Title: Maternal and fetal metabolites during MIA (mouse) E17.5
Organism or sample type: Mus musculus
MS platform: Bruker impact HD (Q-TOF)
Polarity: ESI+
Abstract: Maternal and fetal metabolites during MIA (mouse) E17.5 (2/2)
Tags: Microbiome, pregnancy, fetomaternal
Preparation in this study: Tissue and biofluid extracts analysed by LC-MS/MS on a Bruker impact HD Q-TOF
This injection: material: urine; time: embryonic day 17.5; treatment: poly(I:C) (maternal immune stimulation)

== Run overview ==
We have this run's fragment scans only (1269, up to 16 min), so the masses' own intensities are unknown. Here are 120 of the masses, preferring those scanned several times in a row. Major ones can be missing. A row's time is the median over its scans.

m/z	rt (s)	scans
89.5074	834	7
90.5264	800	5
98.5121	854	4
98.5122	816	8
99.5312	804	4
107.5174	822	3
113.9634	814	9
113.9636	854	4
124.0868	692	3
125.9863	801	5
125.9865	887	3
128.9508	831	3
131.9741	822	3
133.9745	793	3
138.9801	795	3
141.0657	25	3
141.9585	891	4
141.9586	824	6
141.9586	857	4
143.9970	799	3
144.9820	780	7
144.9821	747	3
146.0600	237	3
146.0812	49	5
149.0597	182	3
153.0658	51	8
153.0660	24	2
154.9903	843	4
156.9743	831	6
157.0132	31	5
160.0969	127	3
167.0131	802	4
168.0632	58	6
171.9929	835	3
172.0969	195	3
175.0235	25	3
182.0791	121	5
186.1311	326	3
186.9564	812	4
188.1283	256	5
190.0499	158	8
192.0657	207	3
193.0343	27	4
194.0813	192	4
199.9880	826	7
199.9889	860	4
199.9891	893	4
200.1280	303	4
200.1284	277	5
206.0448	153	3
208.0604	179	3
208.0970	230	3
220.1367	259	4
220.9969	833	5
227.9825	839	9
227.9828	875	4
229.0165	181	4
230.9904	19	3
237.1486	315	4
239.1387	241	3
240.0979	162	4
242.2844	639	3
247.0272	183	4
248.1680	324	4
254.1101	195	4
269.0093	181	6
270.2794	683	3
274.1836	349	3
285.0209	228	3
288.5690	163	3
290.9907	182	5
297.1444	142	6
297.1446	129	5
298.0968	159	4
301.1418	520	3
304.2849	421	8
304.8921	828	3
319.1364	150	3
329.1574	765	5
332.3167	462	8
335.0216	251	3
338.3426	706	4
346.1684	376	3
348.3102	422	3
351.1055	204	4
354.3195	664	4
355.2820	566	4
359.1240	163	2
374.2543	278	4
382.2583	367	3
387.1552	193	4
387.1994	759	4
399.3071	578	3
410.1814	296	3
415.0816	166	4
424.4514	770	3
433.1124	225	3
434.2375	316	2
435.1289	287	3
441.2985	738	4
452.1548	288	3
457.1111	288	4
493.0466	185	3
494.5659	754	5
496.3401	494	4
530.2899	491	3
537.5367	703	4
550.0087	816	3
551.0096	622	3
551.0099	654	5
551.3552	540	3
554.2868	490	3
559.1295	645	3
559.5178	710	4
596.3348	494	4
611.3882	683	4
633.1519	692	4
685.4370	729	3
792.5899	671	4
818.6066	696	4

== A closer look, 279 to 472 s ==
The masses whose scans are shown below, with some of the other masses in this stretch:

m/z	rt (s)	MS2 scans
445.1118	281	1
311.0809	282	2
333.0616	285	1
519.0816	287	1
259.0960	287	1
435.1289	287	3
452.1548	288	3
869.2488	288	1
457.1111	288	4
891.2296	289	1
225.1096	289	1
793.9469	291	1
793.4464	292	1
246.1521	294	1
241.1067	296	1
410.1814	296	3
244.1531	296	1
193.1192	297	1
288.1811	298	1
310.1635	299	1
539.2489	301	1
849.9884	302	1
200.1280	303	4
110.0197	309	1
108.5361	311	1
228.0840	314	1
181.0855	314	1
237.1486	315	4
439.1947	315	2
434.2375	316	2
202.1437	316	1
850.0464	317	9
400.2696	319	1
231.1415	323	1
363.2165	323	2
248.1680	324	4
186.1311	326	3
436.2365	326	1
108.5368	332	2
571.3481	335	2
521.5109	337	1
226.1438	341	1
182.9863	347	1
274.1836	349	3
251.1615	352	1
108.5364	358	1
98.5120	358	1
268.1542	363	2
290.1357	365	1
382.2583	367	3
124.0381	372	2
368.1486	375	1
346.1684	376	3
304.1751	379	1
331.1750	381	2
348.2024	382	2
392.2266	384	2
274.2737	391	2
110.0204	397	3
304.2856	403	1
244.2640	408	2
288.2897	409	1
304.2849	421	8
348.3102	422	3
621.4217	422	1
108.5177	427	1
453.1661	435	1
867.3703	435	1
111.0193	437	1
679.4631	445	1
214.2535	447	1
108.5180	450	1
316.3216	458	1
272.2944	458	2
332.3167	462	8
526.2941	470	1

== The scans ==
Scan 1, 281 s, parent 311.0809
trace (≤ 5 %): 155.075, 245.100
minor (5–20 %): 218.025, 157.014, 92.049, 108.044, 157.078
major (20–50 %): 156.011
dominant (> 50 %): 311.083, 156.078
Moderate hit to Sulfadimethoxine, N(c1cc(OC)nc(OC)n1)S(=O)(=O)c1ccc(N)cc1; C12H14N4O4S as [M+H]+. The formula is firmer than the structure.
Assigned peaks:
  311.083 = C12H15N4O4S+ precursor
  156.011 = C6H6NO2S+
  108.044 = C6H6NO+
  92.049 = C6H6N+

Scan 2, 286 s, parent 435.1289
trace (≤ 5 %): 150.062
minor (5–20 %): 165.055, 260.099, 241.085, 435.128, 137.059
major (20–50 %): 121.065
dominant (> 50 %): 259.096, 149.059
Likely formula C21H22O10 ([M+H]+, ion C21H23O10+).
Assigned peaks:
  435.128 = C21H23O10+ precursor
  259.096 = C15H15O4+
  241.085 = C15H13O3+
  165.055 = C9H9O3+
  149.059 = C9H9O2+
  137.059 = C8H9O2+
  121.065 = C8H9O+
Candidates for C21H22O10 [M+H]+, with the chance of each:
  CC(C(=O)c1ccc(OC2OC(C(=O)O)C(O)C(O)C2O)cc1O)c1ccc(O)cc1, p=23%
  not listed, p=77%

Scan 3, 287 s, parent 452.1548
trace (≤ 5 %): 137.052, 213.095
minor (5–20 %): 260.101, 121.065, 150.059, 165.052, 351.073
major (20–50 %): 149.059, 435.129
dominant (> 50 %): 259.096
Comes out with scan 2, and the two masses fit one molecule, C21H22O10, as [M+H]+ there and [M+NH4]+ here. That would make the ion C21H26NO10+.
Assigned peaks:
  435.129 = C21H23O10+
  351.073 = C16H15O9+
  259.096 = C15H15O4+
  149.059 = C9H9O2+
  121.065 = C8H9O+
Candidates for C21H22O10 [M+NH4]+, with the chance of each:
  CC(C(=O)c1ccc(OC2OC(C(=O)O)C(O)C(O)C2O)cc1O)c1ccc(O)cc1, p=17%
  not listed, p=83%

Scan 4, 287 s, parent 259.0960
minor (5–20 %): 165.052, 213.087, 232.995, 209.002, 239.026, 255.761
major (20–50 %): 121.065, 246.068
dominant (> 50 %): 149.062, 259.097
Likely formula C15H14O4 ([M+H]+, ion C15H15O4+). Some main peaks are unassigned, so the spectrum may be mixed.

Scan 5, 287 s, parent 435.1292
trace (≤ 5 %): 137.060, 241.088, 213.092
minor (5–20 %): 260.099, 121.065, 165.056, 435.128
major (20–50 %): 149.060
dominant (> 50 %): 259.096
Likely formula C21H22O10 ([M+H]+, ion C21H23O10+).
Assigned peaks:
  435.128 = C21H23O10+ precursor
  259.096 = C15H15O4+
  165.056 = C9H9O3+
  149.060 = C9H9O2+
  137.060 = C8H9O2+
  121.065 = C8H9O+
Candidates for C21H22O10 [M+H]+, with the chance of each:
  CC(C(=O)c1ccc(OC2OC(C(=O)O)C(O)C(O)C2O)cc1O)c1ccc(O)cc1, p=23%
  not listed, p=77%

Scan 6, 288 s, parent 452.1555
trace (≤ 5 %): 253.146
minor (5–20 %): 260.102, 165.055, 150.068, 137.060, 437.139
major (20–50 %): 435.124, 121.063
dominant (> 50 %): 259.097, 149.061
Appears at about the same time as scan 2, and together they fit one molecule, C21H22O10, as [M+H]+ there and [M+NH4]+ here. So this ion is probably C21H26NO10+.
Assigned peaks:
  259.097 = C15H15O4+
  165.055 = C9H9O3+
  149.061 = C9H9O2+
  137.060 = C8H9O2+
Candidates for C21H22O10 [M+NH4]+, with the chance of each:
  CC(C(=O)c1ccc(OC2OC(C(=O)O)C(O)C(O)C2O)cc1O)c1ccc(O)cc1, p=17%
  not listed, p=83%

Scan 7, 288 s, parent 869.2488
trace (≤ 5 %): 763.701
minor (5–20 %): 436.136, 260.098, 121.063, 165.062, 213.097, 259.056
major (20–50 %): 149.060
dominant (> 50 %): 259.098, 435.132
Comes out with scan 2, and the two masses fit one molecule, C21H22O10, as [M+H]+ there and [2M+H]+ here. That would make the ion C42H45O20+.
Assigned peaks:
  259.098 = C15H15O4+
  213.097 = C7H17O7+
  149.060 = C9H9O2+

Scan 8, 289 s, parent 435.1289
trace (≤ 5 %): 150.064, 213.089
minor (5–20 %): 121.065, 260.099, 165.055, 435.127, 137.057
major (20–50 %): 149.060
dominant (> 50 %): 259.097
Likely formula C21H22O10 ([M+H]+, ion C21H23O10+).
Assigned peaks:
  435.127 = C21H23O10+ precursor
  259.097 = C15H15O4+
  213.089 = C14H13O2+
  165.055 = C9H9O3+
  149.060 = C9H9O2+
  121.065 = C8H9O+
Candidates for C21H22O10 [M+H]+, with the chance of each:
  CC(C(=O)c1ccc(OC2OC(C(=O)O)C(O)C(O)C2O)cc1O)c1ccc(O)cc1, p=22%
  O=C(CCc1ccccc1O)c1cc(OC2OC(C(=O)O)C(O)C(O)C2O)ccc1O, p=6%
  O=C(CCc1ccccc1O)c1cc(O)ccc1OC1OC(C(=O)O)C(O)C(O)C1O, p=4%
  not listed, p=68%

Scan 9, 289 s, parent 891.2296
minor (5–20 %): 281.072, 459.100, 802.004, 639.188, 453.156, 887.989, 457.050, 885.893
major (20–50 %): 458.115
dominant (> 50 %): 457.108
Appears at about the same time as scan 2, and together they fit one molecule, C21H22O10, as [M+H]+ there and [2M+Na]+ here. The ion is then C42H44NaO20+.

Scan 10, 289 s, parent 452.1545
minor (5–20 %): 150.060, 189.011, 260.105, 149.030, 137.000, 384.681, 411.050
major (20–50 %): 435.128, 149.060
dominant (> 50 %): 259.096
Comes out with scan 2, and together they fit one molecule, C21H22O10, as [M+H]+ there and [M+NH4]+ here. So this ion is probably C21H26NO10+.
Assigned peaks:
  435.128 = C21H23O10+
  260.105 = C18H14NO+
  259.096 = C15H15O4+
  149.060 = C9H9O2+
Candidates for C21H22O10 [M+NH4]+, with the chance of each:
  CC(C(=O)c1ccc(OC2OC(C(=O)O)C(O)C(O)C2O)cc1O)c1ccc(O)cc1, p=16%
  not listed, p=84%

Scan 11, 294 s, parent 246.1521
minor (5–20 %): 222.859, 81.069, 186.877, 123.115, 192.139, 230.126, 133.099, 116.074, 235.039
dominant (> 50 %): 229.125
Tentative composition C12H24NO2S+.
Assigned peaks:
  229.125 = C12H21O2S+
  192.139 = C12H18NO+
  81.069 = C6H9+

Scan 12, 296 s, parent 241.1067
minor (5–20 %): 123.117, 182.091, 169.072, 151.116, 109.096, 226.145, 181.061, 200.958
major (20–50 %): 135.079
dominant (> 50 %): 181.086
Tentative composition C12H17O5+.
Assigned peaks:
  181.086 = C10H13O3+
  123.117 = C9H15+

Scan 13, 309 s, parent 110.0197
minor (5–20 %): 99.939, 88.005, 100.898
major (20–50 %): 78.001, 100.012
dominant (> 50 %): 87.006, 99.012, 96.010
Reads as inorganic or metal-containing ion.

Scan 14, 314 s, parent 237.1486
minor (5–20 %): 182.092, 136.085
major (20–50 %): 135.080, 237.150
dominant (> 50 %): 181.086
Ion formula C14H21O3+; adduct and structure open.
Assigned peaks:
  237.150 = C14H21O3+ precursor
  181.086 = C10H13O3+
  135.080 = C9H11O+

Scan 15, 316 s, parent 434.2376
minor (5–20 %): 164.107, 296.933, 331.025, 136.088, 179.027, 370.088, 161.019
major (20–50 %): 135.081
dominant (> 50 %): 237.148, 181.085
Tentative composition C20H36NO9+.
Assigned peaks:
  237.148 = C14H21O3+
  181.085 = C10H13O3+
  164.107 = C10H14NO+
  135.081 = C9H11O+

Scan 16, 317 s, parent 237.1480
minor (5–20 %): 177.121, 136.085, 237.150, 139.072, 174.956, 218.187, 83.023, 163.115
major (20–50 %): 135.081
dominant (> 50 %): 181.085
Tentative composition C14H21O3+. This spectrum alone may not be enough to confirm it.
Assigned peaks:
  237.150 = C14H21O3+ precursor
  181.085 = C10H13O3+
  135.081 = C9H11O+

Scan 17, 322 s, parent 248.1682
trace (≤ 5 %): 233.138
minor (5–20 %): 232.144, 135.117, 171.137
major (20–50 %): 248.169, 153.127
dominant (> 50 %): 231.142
Tentative composition C12H26NO2S+.
Assigned peaks:
  248.169 = C12H26NO2S+ precursor
  231.142 = C12H23O2S+
  171.137 = C10H19O2+
  153.127 = C10H17O+
  135.117 = C10H15+

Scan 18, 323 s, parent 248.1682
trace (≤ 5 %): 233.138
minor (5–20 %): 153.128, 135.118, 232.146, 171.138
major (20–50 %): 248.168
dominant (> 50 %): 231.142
Tentative composition C12H26NO2S+.
Assigned peaks:
  248.168 = C12H26NO2S+ precursor
  231.142 = C12H23O2S+
  171.138 = C10H19O2+
  153.128 = C10H17O+
  135.118 = C10H15+

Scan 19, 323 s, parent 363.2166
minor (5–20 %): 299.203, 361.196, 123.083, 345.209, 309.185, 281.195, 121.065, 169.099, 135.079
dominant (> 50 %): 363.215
Likely formula C21H30O5 ([M+H]+, ion C21H31O5+).

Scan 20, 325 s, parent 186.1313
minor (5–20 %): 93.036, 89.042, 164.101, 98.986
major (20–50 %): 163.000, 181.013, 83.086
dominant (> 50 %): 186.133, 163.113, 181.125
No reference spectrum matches. No confident formula.

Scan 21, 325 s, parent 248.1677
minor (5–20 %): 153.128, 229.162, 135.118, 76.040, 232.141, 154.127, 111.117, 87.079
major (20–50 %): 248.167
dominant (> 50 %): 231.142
Tentative composition C12H26NO2S+.
Assigned peaks:
  248.167 = C12H26NO2S+ precursor
  231.142 = C12H23O2S+
  153.128 = C10H17O+
  111.117 = C8H15+
  76.040 = C2H6NO2+

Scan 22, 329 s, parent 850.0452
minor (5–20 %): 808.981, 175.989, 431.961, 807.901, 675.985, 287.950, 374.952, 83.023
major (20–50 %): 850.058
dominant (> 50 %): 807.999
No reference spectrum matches. No confident formula. Mass differences fit C3H6 to 807.999.

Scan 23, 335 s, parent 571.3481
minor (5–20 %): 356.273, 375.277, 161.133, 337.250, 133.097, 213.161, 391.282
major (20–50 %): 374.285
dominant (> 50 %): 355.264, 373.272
Tentative composition C30H51O10+.

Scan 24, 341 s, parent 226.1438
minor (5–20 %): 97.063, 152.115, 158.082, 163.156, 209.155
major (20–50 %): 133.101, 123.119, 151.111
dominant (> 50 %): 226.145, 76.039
Likely formula C12H19NO3 ([M+H]+, ion C12H20NO3+).

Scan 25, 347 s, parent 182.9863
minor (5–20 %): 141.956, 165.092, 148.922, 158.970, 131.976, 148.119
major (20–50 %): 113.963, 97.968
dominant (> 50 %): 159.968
Reads as inorganic or metal-containing ion.

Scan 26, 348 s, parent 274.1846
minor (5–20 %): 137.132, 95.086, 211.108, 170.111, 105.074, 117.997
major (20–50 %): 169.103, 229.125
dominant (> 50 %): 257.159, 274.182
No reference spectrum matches. No confident formula. Mass differences fit NH3 to 257.159.

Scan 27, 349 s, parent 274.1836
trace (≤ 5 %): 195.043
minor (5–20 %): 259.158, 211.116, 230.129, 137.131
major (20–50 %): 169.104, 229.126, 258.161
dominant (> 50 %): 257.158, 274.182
Tentative composition C14H28NO2S+.
Assigned peaks:
  274.182 = C14H28NO2S+ precursor
  257.158 = C14H25O2S+
  229.126 = C12H21O2S+
  211.116 = C12H19OS+
  169.104 = C10H17S+

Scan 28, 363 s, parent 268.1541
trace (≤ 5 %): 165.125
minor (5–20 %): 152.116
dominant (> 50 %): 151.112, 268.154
Tentative composition C14H22NO4+. This scan alone may not settle the call.
Assigned peaks:
  268.154 = C14H22NO4+ precursor
  151.112 = C10H15O+

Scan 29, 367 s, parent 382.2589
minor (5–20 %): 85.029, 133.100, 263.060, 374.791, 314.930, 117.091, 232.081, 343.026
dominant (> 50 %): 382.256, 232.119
Tentative composition C21H36NO5+.

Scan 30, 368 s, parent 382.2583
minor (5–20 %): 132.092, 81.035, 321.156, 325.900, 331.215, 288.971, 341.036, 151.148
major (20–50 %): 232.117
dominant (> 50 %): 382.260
Ion formula C21H36NO5+; adduct and structure open. This scan alone may not settle the call.

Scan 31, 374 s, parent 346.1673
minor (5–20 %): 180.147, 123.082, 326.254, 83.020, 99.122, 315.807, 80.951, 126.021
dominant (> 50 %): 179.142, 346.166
Tentative composition C16H28NO5S+. This scan alone may not settle the call.
Assigned peaks:
  346.166 = C16H28NO5S+ precursor
  179.142 = C12H19O+
  126.021 = C2H8NO3S+
  123.082 = C8H11O+

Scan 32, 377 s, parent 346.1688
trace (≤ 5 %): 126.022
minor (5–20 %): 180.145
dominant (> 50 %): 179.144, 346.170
Tentative composition C16H28NO5S+. This scan alone may not settle the call.
Assigned peaks:
  346.170 = C16H28NO5S+ precursor
  179.144 = C12H19O+

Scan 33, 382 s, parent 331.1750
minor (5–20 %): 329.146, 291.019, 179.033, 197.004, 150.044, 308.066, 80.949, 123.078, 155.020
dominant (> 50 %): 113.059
Tentative composition C16H27O7+.
Assigned peaks:
  179.033 = C9H7O4+
  113.059 = C6H9O2+
Candidates for C16H26O7 [M+H]+, with the chance of each:
  Tetraethylene glycol dimethacrylate, C=C(C)C(=O)OCCOCCOCCOCCOC(=O)C(=C)C, p=38%
  not listed, p=62%

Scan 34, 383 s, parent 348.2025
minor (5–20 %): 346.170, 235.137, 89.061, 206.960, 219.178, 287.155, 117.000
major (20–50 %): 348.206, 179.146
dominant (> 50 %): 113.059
Tentative composition C16H30NO7+.
Assigned peaks:
  113.059 = C6H9O2+
Candidates for C16H26O7 [M+NH4]+, with the chance of each:
  Tetraethylene glycol dimethacrylate, C=C(C)C(=O)OCCOCCOCCOCCOC(=O)C(=C)C, p=46%
  not listed, p=54%

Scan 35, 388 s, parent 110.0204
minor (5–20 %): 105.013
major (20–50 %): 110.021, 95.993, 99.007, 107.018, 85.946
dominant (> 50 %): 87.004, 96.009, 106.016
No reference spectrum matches. No confident formula.

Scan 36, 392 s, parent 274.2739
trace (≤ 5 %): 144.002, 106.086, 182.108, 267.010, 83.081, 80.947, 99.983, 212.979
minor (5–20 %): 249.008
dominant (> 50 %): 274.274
Tentative composition C16H36NO2+.

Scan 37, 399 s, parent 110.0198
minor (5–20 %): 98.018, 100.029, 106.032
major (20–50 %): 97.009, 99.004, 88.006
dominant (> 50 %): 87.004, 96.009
Reads as inorganic or metal-containing ion. This scan alone may not settle the call.

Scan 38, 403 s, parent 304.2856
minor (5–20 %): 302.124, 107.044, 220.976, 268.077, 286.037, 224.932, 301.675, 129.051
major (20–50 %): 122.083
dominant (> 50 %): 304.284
Tentative composition C17H38NO3+. This scan alone may not settle the call.

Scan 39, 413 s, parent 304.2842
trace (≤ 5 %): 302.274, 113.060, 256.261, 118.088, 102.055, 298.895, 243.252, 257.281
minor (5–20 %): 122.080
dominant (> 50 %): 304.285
Tentative composition C17H38NO3+. This scan alone may not settle the call.
Assigned peaks:
  304.285 = C17H38NO3+ precursor
  256.261 = C16H34NO+
  122.080 = C4H12NO3+
  113.060 = C6H9O2+
  102.055 = C4H8NO2+

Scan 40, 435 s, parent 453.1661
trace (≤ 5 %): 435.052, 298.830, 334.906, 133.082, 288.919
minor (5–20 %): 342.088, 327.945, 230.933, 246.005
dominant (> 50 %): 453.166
Tentative composition C24H30KO6+. Another ion of the same compound would help confirm this.

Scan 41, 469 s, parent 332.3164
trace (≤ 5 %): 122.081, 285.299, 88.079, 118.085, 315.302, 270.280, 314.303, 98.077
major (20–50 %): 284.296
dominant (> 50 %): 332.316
Tentative composition C19H42NO3+. This scan alone may not settle the call.
Assigned peaks:
  332.316 = C19H42NO3+ precursor
  314.303 = C19H40NO2+
  284.296 = C18H38NO+
  270.280 = C17H36NO+
  122.081 = C4H12NO3+
  118.085 = C5H12NO2+

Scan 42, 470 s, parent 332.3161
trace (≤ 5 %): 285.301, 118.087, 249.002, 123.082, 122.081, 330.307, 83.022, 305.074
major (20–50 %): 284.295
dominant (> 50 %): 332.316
Tentative composition C19H42NO3+. This scan alone may not settle the call.
Assigned peaks:
  332.316 = C19H42NO3+ precursor
  284.295 = C18H38NO+
  122.081 = C4H12NO3+
  118.087 = C5H12NO2+

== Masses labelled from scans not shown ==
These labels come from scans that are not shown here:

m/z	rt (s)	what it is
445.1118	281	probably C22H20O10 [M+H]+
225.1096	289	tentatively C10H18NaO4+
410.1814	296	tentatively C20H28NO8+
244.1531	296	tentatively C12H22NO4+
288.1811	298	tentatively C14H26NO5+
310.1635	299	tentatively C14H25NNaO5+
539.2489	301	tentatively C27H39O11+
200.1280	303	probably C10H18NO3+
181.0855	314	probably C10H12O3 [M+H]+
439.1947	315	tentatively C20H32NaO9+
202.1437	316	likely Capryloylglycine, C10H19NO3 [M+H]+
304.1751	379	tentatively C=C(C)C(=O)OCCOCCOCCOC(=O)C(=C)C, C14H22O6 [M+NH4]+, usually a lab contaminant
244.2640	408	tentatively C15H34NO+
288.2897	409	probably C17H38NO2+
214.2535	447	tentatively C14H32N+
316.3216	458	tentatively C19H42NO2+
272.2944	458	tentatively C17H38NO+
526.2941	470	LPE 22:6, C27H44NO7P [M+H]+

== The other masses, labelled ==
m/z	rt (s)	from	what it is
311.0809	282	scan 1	tentatively Sulfadimethoxine or an isomer, C12H14N4O4S [M+H]+, often an added standard
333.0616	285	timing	probably [M+Na]+ of the molecule that gives 311.0809 (tentatively Sulfadimethoxine or an isomer), often an added standard
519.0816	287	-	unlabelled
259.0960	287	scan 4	probably C15H14O4 [M+H]+ (the spectrum may be mixed)
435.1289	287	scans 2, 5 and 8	probably C21H22O10 [M+H]+
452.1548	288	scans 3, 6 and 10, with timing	probably [M+NH4]+ of the molecule that gives 435.1289 (C21H22O10)
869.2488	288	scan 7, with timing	probably [2M+H]+ of the molecule that gives 435.1289 (C21H22O10)
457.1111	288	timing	probably [M+Na]+ of the molecule that gives 435.1289 (C21H22O10)
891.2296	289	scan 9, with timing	probably [2M+Na]+ of the molecule that gives 435.1289 (C21H22O10)
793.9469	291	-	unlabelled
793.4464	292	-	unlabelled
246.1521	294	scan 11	tentatively C12H24NO2S+
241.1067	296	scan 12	tentatively C12H17O5+
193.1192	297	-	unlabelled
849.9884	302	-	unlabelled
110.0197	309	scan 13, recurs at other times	probably an inorganic or metal-containing ion (perhaps background, or a peak's tail)
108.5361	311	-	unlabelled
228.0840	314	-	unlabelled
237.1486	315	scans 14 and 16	C14H21O3+
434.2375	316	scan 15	tentatively C20H36NO9+
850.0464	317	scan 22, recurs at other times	unlabelled (perhaps background, or a peak's tail)
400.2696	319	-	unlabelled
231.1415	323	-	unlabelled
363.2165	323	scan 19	probably C21H30O5 [M+H]+
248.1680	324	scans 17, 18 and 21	tentatively C12H26NO2S+
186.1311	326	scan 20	unlabelled
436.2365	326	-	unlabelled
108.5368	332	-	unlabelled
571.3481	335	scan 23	tentatively C30H51O10+
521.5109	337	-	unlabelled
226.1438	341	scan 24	probably C12H19NO3 [M+H]+
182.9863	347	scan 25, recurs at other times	probably an inorganic or metal-containing ion (perhaps background, or a peak's tail)
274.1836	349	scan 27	tentatively C14H28NO2S+
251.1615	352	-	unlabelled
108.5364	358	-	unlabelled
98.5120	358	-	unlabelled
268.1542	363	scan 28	tentatively C14H22NO4+
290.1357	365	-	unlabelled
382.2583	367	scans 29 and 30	tentatively C21H36NO5+
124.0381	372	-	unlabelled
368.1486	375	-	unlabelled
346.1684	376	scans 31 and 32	tentatively C16H28NO5S+
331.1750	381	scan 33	tentatively C16H27O7+
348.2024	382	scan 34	tentatively C16H30NO7+
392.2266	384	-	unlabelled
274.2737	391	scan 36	tentatively C16H36NO2+
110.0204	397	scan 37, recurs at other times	probably an inorganic or metal-containing ion (perhaps background, or a peak's tail)
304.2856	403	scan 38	tentatively C17H38NO3+
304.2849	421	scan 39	tentatively C17H38NO3+
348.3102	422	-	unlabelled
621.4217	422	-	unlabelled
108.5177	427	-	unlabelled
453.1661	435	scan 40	tentatively C24H30KO6+
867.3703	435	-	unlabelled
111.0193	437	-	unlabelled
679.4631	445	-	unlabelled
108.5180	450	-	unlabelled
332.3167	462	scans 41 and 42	tentatively C19H42NO3+

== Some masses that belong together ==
- At 282 s, 2 masses probably come from one molecule, tentatively Sulfadimethoxine or an isomer (C12H14N4O4S), often an added standard: 311.0809 [M+H]+ and 333.0616 [M+Na]+.
- At 287 s, 5 masses probably come from one molecule, C21H22O10: 435.1289 [M+H]+, 457.1111 [M+Na]+, 452.1548 [M+NH4]+, 869.2488 [2M+H]+ and 891.2296 [2M+Na]+.